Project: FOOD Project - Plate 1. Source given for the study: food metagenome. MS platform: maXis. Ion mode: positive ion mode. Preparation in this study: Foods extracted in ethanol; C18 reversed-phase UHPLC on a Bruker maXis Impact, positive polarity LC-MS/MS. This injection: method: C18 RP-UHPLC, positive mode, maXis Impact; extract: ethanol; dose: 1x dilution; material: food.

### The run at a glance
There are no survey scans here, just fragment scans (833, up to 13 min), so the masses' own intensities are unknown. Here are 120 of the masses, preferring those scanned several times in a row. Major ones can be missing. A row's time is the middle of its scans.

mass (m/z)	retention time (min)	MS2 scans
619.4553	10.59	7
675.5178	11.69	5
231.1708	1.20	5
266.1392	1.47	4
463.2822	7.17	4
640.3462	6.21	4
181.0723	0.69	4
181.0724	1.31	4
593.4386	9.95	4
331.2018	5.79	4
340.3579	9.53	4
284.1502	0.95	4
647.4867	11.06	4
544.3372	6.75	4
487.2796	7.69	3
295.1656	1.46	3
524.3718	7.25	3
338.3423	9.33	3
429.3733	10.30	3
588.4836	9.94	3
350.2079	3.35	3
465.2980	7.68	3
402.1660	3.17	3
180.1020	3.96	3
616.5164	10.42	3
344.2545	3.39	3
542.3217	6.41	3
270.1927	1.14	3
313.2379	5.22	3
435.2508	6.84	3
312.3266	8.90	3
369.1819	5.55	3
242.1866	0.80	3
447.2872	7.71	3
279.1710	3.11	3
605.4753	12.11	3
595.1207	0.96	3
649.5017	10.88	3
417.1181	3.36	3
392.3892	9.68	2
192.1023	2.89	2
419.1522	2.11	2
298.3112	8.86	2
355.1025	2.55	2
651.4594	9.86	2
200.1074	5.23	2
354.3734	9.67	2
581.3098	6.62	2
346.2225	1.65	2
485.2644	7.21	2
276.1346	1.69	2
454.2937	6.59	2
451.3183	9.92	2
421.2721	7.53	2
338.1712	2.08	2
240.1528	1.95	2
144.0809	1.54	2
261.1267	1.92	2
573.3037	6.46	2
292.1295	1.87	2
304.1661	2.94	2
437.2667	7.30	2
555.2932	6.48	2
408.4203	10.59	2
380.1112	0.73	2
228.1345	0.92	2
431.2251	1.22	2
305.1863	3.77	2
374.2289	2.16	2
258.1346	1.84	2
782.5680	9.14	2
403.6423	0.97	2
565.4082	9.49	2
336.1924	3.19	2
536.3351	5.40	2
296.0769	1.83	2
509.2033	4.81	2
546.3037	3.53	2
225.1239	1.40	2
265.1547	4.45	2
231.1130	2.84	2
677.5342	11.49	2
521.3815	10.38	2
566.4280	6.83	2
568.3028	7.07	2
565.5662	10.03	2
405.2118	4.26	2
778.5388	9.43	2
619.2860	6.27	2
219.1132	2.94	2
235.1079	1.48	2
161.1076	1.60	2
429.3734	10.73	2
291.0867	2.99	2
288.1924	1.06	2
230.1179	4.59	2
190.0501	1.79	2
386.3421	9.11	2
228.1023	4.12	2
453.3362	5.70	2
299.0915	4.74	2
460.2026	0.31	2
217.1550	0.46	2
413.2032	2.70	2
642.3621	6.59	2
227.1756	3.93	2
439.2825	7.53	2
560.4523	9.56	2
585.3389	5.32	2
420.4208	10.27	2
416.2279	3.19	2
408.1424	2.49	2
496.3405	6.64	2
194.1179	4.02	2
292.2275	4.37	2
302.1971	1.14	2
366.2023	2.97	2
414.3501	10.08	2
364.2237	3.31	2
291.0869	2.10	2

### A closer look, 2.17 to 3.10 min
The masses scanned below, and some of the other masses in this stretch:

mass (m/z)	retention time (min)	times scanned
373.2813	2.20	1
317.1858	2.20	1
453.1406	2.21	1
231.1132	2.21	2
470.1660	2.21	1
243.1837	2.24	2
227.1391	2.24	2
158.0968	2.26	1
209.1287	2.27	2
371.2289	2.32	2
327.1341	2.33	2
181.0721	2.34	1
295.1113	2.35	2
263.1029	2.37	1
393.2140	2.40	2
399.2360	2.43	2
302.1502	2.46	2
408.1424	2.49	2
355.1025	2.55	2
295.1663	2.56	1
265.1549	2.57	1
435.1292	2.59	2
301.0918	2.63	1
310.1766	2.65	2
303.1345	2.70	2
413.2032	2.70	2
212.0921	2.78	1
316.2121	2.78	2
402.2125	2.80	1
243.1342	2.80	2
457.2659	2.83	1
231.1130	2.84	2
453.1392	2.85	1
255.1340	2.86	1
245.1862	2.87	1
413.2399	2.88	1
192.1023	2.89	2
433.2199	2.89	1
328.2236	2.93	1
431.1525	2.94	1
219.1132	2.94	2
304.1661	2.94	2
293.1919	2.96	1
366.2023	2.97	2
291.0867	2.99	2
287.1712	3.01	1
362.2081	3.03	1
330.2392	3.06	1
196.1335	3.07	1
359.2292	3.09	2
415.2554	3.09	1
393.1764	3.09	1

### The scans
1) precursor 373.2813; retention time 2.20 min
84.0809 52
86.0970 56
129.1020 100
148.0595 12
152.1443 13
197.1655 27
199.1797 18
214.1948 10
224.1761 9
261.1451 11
[M+H]+ of C18H36N4O4; a weak lead is Leu-Lys-Leu, CC(C)CC(N)C(=O)NC(CCCCN)C(=O)NC(CC(C)C)C(=O)O or something close to it.
Assigned peaks:
  224.1761: C12H22N3O+
  199.1797: C11H23N2O+
  197.1655: C11H21N2O+
  152.1443: C10H18N+
  129.1020: C6H13N2O+
  86.0970: C5H12N+
  84.0809: C5H10N+

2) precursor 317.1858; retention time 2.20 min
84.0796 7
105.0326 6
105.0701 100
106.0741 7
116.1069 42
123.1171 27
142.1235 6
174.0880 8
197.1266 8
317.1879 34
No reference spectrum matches. Ranked ion formulas (unconfirmed): C18H25N2O3+ 0.41. Low-mass fragments fit 123.1171 C9H15+, 116.1069 C6H14NO+, 105.0701 C8H9+.

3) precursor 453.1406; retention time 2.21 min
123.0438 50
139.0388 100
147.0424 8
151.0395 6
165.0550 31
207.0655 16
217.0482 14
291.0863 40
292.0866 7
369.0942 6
Likely formula C21H24O11 ([M+H]+, ion C21H25O11+).
Possible structures for C21H24O11 [M+H]+ (probability):
  Catechin 7-O-glucopyranoside, OCC1OC(Oc2cc(O)c3c(c2)OC(c2ccc(O)c(O)c2)C(O)C3)C(O)C(O)C1O 0.50
  Catechin-5-O-glucoside, OCC1OC(Oc2cc(O)cc3c2CC(O)C(c2ccc(O)c(O)c2)O3)C(O)C(O)C1O 0.17
  Catechin 4'-O-glucopyranoside, OCC1OC(Oc2ccc(C3Oc4cc(O)cc(O)c4CC3O)cc2O)C(O)C(O)C1O 0.07
  Catechin 3'-glucoside, OCC1OC(Oc2cc(C3Oc4cc(O)cc(O)c4CC3O)ccc2O)C(O)C(O)C1O 0.05
  something else 0.21
Assigned peaks:
  291.0863: C15H15O6+
  207.0655: C11H11O4+
  165.0550: C9H9O3+
  151.0395: C8H7O3+
  139.0388: C7H7O3+
  123.0438: C7H7O2+

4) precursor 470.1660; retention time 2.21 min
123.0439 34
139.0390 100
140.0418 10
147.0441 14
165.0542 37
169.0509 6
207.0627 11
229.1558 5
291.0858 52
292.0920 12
Comes out with scan 3, and the two masses fit one molecule, C21H24O11, as [M+H]+ there and [M+NH4]+ here. [M+NH4]+ of C21H24O11; a weak lead is Catechin 7-O-glucopyranoside, OCC1OC(Oc2cc(O)c3c(c2)OC(c2ccc(O)c(O)c2)C(O)C3)C(O)C(O)C1O or something close to it. Class: Flavonoids.
Possible structures for C21H24O11 [M+NH4]+ (probability):
  Catechin 7-O-glucopyranoside, OCC1OC(Oc2cc(O)c3c(c2)OC(c2ccc(O)c(O)c2)C(O)C3)C(O)C(O)C1O 0.38
  Catechin 3-O-glucose, OCC1OC(OC2Cc3c(O)cc(O)cc3OC2c2ccc(O)c(O)c2)C(O)C(O)C1O 0.11
  Catechin-5-O-glucoside, OCC1OC(Oc2cc(O)cc3c2CC(O)C(c2ccc(O)c(O)c2)O3)C(O)C(O)C1O 0.10
  Catechin 3'-glucoside, OCC1OC(Oc2cc(C3Oc4cc(O)cc(O)c4CC3O)ccc2O)C(O)C(O)C1O 0.04
  Catechin 4'-O-glucopyranoside, OCC1OC(Oc2ccc(C3Oc4cc(O)cc(O)c4CC3O)cc2O)C(O)C(O)C1O 0.04
  something else 0.33
Assigned peaks:
  291.0858: C15H15O6+
  165.0542: C9H9O3+
  147.0441: C9H7O2+
  139.0390: C7H7O3+
  123.0439: C7H7O2+

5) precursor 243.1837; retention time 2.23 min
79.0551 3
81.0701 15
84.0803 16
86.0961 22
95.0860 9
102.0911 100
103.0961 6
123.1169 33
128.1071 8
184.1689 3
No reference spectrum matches. No confident formula. Low-mass fragments fit 123.1169 C9H15+, 95.0860 C7H11+, 86.0961 C5H12N+, 84.0803 C5H10N+, 81.0701 C6H9+. Often a marker: 86.0961 (leucine or isoleucine immonium), 84.0803 (lysine or pipecolate immonium); isomers are possible.

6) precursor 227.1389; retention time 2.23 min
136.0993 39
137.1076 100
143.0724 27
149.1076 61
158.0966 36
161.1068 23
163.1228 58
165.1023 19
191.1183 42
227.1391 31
Likely formula C11H18N2O3 ([M+H]+, ion C11H19N2O3+).
Assigned peaks:
  227.1391: C11H19N2O3+ precursor
  191.1183: C11H15N2O+ loss of 2 H2O
  165.1023: C9H13N2O+ loss of C2H6O2
  163.1228: C10H15N2+ loss of CH2O2 + H2O
  161.1068: C10H13N2+
  149.1076: C9H13N2+ loss of C2H6O3
  143.0724: C10H9N+•
  137.1076: C8H13N2+ loss of C3H6O3
  136.0993: C8H12N2+•

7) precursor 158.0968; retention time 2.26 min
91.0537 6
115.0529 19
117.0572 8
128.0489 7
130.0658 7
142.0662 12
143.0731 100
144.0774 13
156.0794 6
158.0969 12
Ion formula C11H12N+; adduct and structure open. Possibly formed in the source.
Assigned peaks:
  158.0969: C11H12N+ precursor
  143.0731: C10H9N+•
  142.0662: C10H8N+ loss of CH4
  130.0658: C9H8N+ loss of C2H4
  128.0489: C9H6N+ loss of C2H6
  91.0537: C7H7+ loss of C4H5N

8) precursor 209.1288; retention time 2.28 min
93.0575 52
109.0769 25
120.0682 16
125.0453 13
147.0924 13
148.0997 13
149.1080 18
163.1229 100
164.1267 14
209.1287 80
Appears at about the same time as scan 6, and together they fit one molecule, C11H18N2O3, as [M+H]+ there and [M+H-H2O]+ here. The ion is then C11H17N2O2+.
Assigned peaks:
  209.1287: C11H17N2O2+ precursor
  163.1229: C10H15N2+ loss of CH2O2
  149.1080: C9H13N2+ loss of C2H4O2
  148.0997: C9H12N2+•
  147.0924: C9H11N2+ loss of C2H6O2
  120.0682: C7H8N2+•
  109.0769: C6H9N2+
  93.0575: C6H7N+•

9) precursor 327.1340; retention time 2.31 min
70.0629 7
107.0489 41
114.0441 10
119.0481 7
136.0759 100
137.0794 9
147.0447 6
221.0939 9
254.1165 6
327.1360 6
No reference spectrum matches. No confident formula. Low-mass fragments fit 136.0759 C8H10NO+, 107.0489 C7H7O+. Often a marker: 136.0759 (tyrosine immonium); isomers are possible.

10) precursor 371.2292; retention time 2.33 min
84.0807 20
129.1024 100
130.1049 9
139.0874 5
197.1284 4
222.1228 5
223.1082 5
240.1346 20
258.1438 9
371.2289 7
Ion formula C17H31N4O5+; adduct and structure open.
Possible structures (probability):
  Glu-Lys-Leu, CC(C)CC(NC(=O)C(CCCCN)NC(=O)C(N)CCC(=O)O)C(=O)O as [M+H-H2O]+ 0.06
  CC(C)CC(NC(=O)C(CCCCN)NC(=O)C1CCC(=O)N1)C(=O)O as [M+H]+ (in silico) 0.04
  Glu-Lys-Ile, CCC(C)C(NC(=O)C(CCCCN)NC(=O)C(N)CCC(=O)O)C(=O)O as [M+H-H2O]+ 0.04
  something else 0.86
Assigned peaks:
  371.2289: C17H31N4O5+ precursor
  240.1346: C11H18N3O3+
  223.1082: C11H15N2O3+
  139.0874: C7H11N2O+
  129.1024: C6H13N2O+
  84.0807: C5H10N+

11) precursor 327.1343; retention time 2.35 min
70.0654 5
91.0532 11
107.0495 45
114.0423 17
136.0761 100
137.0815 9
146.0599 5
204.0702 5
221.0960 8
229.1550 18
Likely O=C1NC(Cc2ccc(O)cc2)C(=O)NC1Cc1ccc(O)cc1 or a close isomer (C18H18N2O4, [M+H]+).
Assigned peaks:
  221.0960: C16H13O+
  146.0599: C9H8NO+
  136.0761: C8H10NO+
  107.0495: C7H7O+
  70.0654: C4H8N+

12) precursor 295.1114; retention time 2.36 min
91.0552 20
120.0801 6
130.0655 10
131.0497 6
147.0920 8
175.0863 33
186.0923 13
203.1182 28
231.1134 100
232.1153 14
Likely formula C14H18N2O3S ([M+H]+, ion C14H19N2O3S+).
Assigned peaks:
  231.1134: C13H15N2O2+ loss of CH4OS
  203.1182: C12H15N2O+ loss of C2H4O2S
  186.0923: C12H12NO+
  175.0863: C10H11N2O+
  147.0920: C9H11N2+
  131.0497: C9H7O+
  130.0655: C9H8N+
  120.0801: C8H10N+
  91.0552: C7H7+

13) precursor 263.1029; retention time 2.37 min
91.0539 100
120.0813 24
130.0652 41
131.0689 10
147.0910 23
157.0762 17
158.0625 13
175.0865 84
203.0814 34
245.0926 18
Likely O=C(O)CC1NC(=O)C(Cc2ccccc2)NC1=O or a close isomer (C13H14N2O4, [M+H]+). Class: Carboxylic acids and derivatives.
Assigned peaks:
  245.0926: C13H13N2O3+ loss of H2O
  203.0814: C11H11N2O2+ loss of C2H4O2
  175.0865: C10H11N2O+ loss of C3H4O3
  157.0762: C10H9N2+
  147.0910: C9H11N2+
  130.0652: C9H8N+
  120.0813: C8H10N+
  91.0539: C7H7+

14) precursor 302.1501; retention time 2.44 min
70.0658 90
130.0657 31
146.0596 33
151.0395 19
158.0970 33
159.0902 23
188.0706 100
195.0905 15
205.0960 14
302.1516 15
[M+H]+ of C16H19N3O3; a weak lead is prolyltryptophan, O=C(O)C(Cc1c[nH]c2ccccc12)NC(=O)C1CCCN1 or something close to it. Class: Carboxylic acids and derivatives.
Assigned peaks:
  302.1516: C16H20N3O3+ precursor
  188.0706: C11H10NO2+
  158.0970: C11H12N+
  151.0395: C8H7O3+
  146.0596: C9H8NO+
  130.0657: C9H8N+
  70.0658: C4H8N+

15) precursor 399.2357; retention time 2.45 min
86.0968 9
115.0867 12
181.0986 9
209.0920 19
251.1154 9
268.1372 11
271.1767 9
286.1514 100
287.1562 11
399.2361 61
Likely formula C17H30N6O5 ([M+H]+, ion C17H31N6O5+).
Assigned peaks:
  399.2361: C17H31N6O5+ precursor
  286.1514: C11H20N5O4+
  271.1767: C12H23N4O3+
  209.0920: C10H13N2O3+
  115.0867: C5H11N2O+
  86.0968: C5H12N+

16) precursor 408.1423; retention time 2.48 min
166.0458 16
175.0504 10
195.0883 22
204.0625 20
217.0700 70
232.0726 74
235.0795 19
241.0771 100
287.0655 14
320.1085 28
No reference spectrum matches. No confident formula.

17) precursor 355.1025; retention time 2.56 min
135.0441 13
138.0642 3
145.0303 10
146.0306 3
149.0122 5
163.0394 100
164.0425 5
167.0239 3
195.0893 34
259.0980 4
[M+H]+ of C16H18O9; a weak lead is Chlorogenic Acid, O=C(C=Cc1ccc(O)c(O)c1)OC1CC(O)(C(=O)O)CC(O)C1O or something close to it. Another ion of the same compound would help confirm this.
Assigned peaks:
  163.0394: C9H7O3+
  135.0441: C8H7O2+

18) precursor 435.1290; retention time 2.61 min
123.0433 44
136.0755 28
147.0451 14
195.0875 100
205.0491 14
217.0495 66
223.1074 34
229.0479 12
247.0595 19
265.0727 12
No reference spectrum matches. No confident formula. Low-mass fragments fit 136.0755 C8H10NO+. Often a marker: 136.0755 (tyrosine immonium); isomers are possible.

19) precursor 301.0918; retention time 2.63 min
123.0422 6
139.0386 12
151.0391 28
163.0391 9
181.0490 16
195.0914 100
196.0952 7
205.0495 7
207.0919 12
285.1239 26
Likely formula C13H16O8 ([M+H]+, ion C13H17O8+). Some main peaks are unassigned, so the spectrum may be mixed.

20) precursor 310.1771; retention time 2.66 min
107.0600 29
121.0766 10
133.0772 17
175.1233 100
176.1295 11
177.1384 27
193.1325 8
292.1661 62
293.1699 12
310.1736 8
Tentative composition C15H24N3O4+.
Assigned peaks:
  310.1736: C15H24N3O4+ precursor
  292.1661: C15H22N3O3+ loss of H2O
  177.1384: C11H17N2+
  175.1233: C11H15N2+
  121.0766: C7H9N2+
  107.0600: C6H7N2+

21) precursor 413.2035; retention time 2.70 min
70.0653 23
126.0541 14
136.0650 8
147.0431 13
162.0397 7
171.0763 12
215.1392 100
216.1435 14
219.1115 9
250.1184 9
Tentative composition C18H29N4O7+.
Assigned peaks:
  250.1184: C12H16N3O3+
  215.1392: C10H19N2O3+
  171.0763: C7H11N2O3+
  162.0397: C5H8NO5+
  147.0431: C7H5N3O+•
  70.0653: C4H8N+

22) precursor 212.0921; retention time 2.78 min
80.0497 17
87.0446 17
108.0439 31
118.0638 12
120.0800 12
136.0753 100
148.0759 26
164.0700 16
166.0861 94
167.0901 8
Likely formula C10H13NO4 ([M+H]+, ion C10H14NO4+).
Possible structures for C10H13NO4 [M+H]+ (probability):
  4-[2-formyl-5-(hydroxymethyl)pyrrol-1-yl]butanoic acid, O=Cc1ccc(CO)n1CCCC(=O)O 0.33
  2-[2-formyl-5-(hydroxymethyl)pyrrol-1-yl]butanoic acid, CCC(C(=O)O)n1c(C=O)ccc1CO 0.04
  something else 0.63
Assigned peaks:
  166.0861: C9H12NO2+ loss of CH2O2
  164.0700: C9H10NO2+ loss of CH4O2
  148.0759: C9H10NO+ loss of CH2O2 + H2O
  136.0753: C8H10NO+ loss of C2H4O3
  120.0800: C8H10N+ loss of C2H4O4
  108.0439: C6H6NO+
  87.0446: C4H7O2+
  80.0497: C5H6N+

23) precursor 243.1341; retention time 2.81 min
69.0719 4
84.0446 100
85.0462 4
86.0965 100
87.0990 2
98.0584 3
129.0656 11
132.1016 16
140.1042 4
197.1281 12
Ion formula C11H19N2O4+; adduct and structure open.
Assigned peaks:
  197.1281: C10H17N2O2+ loss of CH2O2
  132.1016: C6H14NO2+
  129.0656: C5H9N2O2+
  86.0965: C5H12N+
  84.0446: C4H6NO+

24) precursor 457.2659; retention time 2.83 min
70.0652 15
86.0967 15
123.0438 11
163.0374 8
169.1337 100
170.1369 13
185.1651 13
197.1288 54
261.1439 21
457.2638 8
Likely formula C21H36N4O7 ([M+H]+, ion C21H37N4O7+). Class: Polypeptides.
Possible structures for C21H36N4O7 [M+H]+ (probability):
  CC(C)CC(NC(=O)C(NC(=O)C1CCCN1)C(C)C)C(=O)NC(CCC(=O)O)C(=O)O (in silico) 0.05
  CCC(C)C(NC(=O)C(NC(=O)C1CCCN1)C(C)C)C(=O)NC(CCC(=O)O)C(=O)O (in silico) 0.05
  something else 0.90
Assigned peaks:
  457.2638: C21H37N4O7+ precursor
  261.1439: C11H21N2O5+
  197.1288: C10H17N2O2+
  185.1651: C10H21N2O+
  169.1337: C9H17N2O+
  123.0438: C7H7O2+
  86.0967: C5H12N+
  70.0652: C4H8N+

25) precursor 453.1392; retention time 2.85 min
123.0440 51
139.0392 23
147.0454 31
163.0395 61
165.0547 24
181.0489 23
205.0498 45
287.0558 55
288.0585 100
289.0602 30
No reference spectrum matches. No confident formula. Low-mass fragments fit 139.0392 C7H7O3+, 123.0440 C7H7O2+.

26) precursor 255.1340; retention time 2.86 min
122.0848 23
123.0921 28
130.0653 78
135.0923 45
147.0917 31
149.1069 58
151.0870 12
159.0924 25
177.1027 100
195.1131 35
Likely formula C12H18N2O4 ([M+H]+, ion C12H19N2O4+).
Assigned peaks:
  195.1131: C10H15N2O2+ loss of C2H4O2
  177.1027: C10H13N2O+ loss of C2H6O3
  159.0924: C10H11N2+
  151.0870: C8H11N2O+
  149.1069: C9H13N2+
  147.0917: C9H11N2+
  135.0923: C8H11N2+
  130.0653: C9H8N+
  123.0921: C7H11N2+
  122.0848: C7H10N2+•

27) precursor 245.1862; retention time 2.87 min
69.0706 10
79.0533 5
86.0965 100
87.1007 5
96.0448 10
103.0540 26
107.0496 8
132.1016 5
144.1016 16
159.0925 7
Likely formula C12H24N2O3 ([M+H]+, ion C12H25N2O3+).
Assigned peaks:
  144.1016: C7H14NO2+
  132.1016: C6H14NO2+
  107.0496: C7H7O+
  103.0540: C8H7+
  96.0448: C5H6NO+
  86.0965: C5H12N+
  79.0533: C6H7+
  69.0706: C5H9+

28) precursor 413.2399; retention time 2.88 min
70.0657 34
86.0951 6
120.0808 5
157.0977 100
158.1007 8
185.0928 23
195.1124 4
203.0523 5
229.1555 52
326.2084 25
Likely formula C19H32N4O6 ([M+H]+, ion C19H33N4O6+). Class: Polypeptides.
Possible structures for C19H32N4O6 [M+H]+ (probability):
  CCC(C)C(NC(=O)C1CCCN1C(=O)C1CCCN1C(=O)C(N)CO)C(=O)O (in silico) 0.07
  CC(C)CC(NC(=O)C1CCCN1C(=O)C1CCCN1C(=O)C(N)CO)C(=O)O (in silico) 0.06
  something else 0.87
Assigned peaks:
  326.2084: C16H28N3O4+ loss of C3H5NO2
  229.1555: C11H21N2O3+
  195.1124: C10H15N2O2+
  185.0928: C8H13N2O3+
  157.0977: C7H13N2O2+
  120.0808: C8H10N+
  70.0657: C4H8N+

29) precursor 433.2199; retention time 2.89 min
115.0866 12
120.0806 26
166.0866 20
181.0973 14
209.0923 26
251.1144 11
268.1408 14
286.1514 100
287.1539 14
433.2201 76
Likely formula C20H28N6O5 ([M+H]+, ion C20H29N6O5+).
Possible structures (probability):
  N=C(N)NCCCC(NC(=O)C1CCC(=O)N1)C(=O)NC(Cc1ccccc1)C(=O)O as [M+H]+ (in silico) 0.14
  Glu-Arg-Phe, NC(N)=NCCCC(NC(=O)C(N)CCC(=O)O)C(=O)NC(Cc1ccccc1)C(=O)O as [M+H-H2O]+ 0.04
  something else 0.82
Assigned peaks:
  433.2201: C20H29N6O5+ precursor
  286.1514: C11H20N5O4+
  268.1408: C11H18N5O3+
  251.1144: C11H15N4O3+
  209.0923: C10H13N2O3+
  181.0973: C9H13N2O2+
  166.0866: C9H12NO2+
  120.0806: C8H10N+
  115.0866: C5H11N2O+

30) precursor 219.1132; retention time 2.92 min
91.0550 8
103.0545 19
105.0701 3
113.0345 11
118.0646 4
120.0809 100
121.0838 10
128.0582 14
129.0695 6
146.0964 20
Likely formula C12H14N2O2 ([M+H]+, ion C12H15N2O2+).
Possible structures for C12H14N2O2 [M+H]+ (probability):
  Cyclo(L-Phe-Ala), CC1NC(=O)C(Cc2ccccc2)NC1=O 0.45
  something else 0.55
Assigned peaks:
  146.0964: C10H12N+ loss of C2H3NO2
  129.0695: C10H9+ loss of C2H6N2O2
  120.0809: C8H10N+ loss of C4H5NO2
  113.0345: C4H5N2O2+
  103.0545: C8H7+
  91.0550: C7H7+

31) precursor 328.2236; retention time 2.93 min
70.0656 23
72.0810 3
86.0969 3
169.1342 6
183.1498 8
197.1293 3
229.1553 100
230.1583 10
[M+H]+ of C16H29N3O4; a weak lead is Diprotin B, CC(C)CC(NC(=O)C1CCCN1C(=O)C(N)C(C)C)C(=O)O or something close to it. Class: Carboxylic acids and derivatives.
Possible structures for C16H29N3O4 [M+H]+ (probability):
  Diprotin B, CC(C)CC(NC(=O)C1CCCN1C(=O)C(N)C(C)C)C(=O)O 0.30
  CCC(C)C(NC(=O)C1CCCN1C(=O)C(N)C(C)C)C(=O)O 0.11
  something else 0.59
Assigned peaks:
  229.1553: C11H21N2O3+ loss of C5H9NO
  183.1498: C10H19N2O+
  169.1342: C9H17N2O+
  70.0656: C4H8N+

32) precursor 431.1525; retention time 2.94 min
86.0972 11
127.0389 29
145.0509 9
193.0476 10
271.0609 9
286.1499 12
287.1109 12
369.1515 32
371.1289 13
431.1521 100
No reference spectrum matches. No confident formula. Low-mass fragments fit 145.0509 C7H5N4+, 127.0389 C6H7O3+.

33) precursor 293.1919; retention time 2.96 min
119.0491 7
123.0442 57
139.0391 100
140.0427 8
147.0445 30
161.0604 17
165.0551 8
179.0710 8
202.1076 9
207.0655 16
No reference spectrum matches. No confident formula.

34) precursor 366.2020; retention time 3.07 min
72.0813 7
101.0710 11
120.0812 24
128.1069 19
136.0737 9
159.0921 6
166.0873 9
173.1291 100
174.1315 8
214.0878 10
[M+H]+ of C18H27N3O5; a weak lead is Thr-Val-Phe, CC(C)C(NC(=O)C(N)C(C)O)C(=O)NC(Cc1ccccc1)C(=O)O or something close to it.
Assigned peaks:
  173.1291: C8H17N2O2+
  166.0873: C9H12NO2+
  159.0921: C10H11N2+
  128.1069: C7H14NO+
  120.0812: C8H10N+
  101.0710: C4H9N2O+
  72.0813: C4H10N+

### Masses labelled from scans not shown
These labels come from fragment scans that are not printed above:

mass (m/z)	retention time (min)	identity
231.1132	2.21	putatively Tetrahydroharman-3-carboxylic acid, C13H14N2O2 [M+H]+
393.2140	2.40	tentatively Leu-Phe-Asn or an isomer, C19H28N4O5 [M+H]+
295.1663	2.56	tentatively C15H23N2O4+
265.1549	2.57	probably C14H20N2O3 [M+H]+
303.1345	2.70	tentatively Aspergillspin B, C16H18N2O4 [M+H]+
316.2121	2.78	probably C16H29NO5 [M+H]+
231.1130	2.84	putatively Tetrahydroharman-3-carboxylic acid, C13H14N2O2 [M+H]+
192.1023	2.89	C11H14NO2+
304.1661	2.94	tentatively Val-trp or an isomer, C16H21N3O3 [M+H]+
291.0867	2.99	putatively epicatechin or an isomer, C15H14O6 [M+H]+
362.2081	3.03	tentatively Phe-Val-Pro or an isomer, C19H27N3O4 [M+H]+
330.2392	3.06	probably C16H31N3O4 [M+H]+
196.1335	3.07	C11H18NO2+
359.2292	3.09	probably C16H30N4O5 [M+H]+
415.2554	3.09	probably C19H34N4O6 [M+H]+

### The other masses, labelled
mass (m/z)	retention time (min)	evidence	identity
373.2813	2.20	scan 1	tentatively Leu-Lys-Leu or an isomer, C18H36N4O4 [M+H]+
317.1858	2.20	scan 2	unknown
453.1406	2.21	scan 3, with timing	probably [M+H]+ of the molecule that gives 470.1660 (tentatively Catechin 7-O-glucopyranoside or an isomer)
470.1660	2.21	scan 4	tentatively Catechin 7-O-glucopyranoside or an isomer, C21H24O11 [M+NH4]+
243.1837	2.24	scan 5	unknown
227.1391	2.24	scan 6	probably C11H18N2O3 [M+H]+
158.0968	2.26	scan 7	C11H12N+
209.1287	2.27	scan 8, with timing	probably [M+H-H2O]+ of the molecule that gives 227.1391 (C11H18N2O3)
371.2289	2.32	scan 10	C17H31N4O5+
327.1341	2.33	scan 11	likely O=C1NC(Cc2ccc(O)cc2)C(=O)NC1Cc1ccc(O)cc1 or an isomer, C18H18N2O4 [M+H]+
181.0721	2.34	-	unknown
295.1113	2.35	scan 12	probably C14H18N2O3S [M+H]+
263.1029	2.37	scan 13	likely O=C(O)CC1NC(=O)C(Cc2ccccc2)NC1=O or an isomer, C13H14N2O4 [M+H]+
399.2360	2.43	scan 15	probably C17H30N6O5 [M+H]+
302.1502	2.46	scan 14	tentatively prolyltryptophan or an isomer, C16H19N3O3 [M+H]+
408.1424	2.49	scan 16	unknown
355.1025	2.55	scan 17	tentatively Chlorogenic Acid or an isomer, C16H18O9 [M+H]+
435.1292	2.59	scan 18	unknown
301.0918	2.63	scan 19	probably C13H16O8 [M+H]+ (the spectrum may be mixed)
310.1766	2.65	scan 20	tentatively C15H24N3O4+
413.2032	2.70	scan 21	tentatively C18H29N4O7+
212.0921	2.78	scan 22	probably C10H13NO4 [M+H]+
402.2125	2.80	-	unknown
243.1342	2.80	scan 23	C11H19N2O4+
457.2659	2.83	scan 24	probably C21H36N4O7 [M+H]+
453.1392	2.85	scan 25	unknown
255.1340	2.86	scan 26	probably C12H18N2O4 [M+H]+
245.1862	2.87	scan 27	probably C12H24N2O3 [M+H]+
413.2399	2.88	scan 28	probably C19H32N4O6 [M+H]+
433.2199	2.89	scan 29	probably C20H28N6O5 [M+H]+
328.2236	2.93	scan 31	tentatively Diprotin B or an isomer, C16H29N3O4 [M+H]+
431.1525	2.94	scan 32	unknown
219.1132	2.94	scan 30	probably C12H14N2O2 [M+H]+
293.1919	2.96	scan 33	unknown
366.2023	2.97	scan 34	tentatively Thr-Val-Phe or an isomer, C18H27N3O5 [M+H]+
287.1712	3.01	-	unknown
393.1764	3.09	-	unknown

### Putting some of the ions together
- At 2.21 min, 2 masses probably come from one molecule, tentatively Catechin 7-O-glucopyranoside or an isomer (C21H24O11): 470.1660 [M+NH4]+ and 453.1406 [M+H]+.
- At 2.24 min, 2 masses probably come from one molecule, C11H18N2O3: 227.1391 [M+H]+ and 209.1287 [M+H-H2O]+.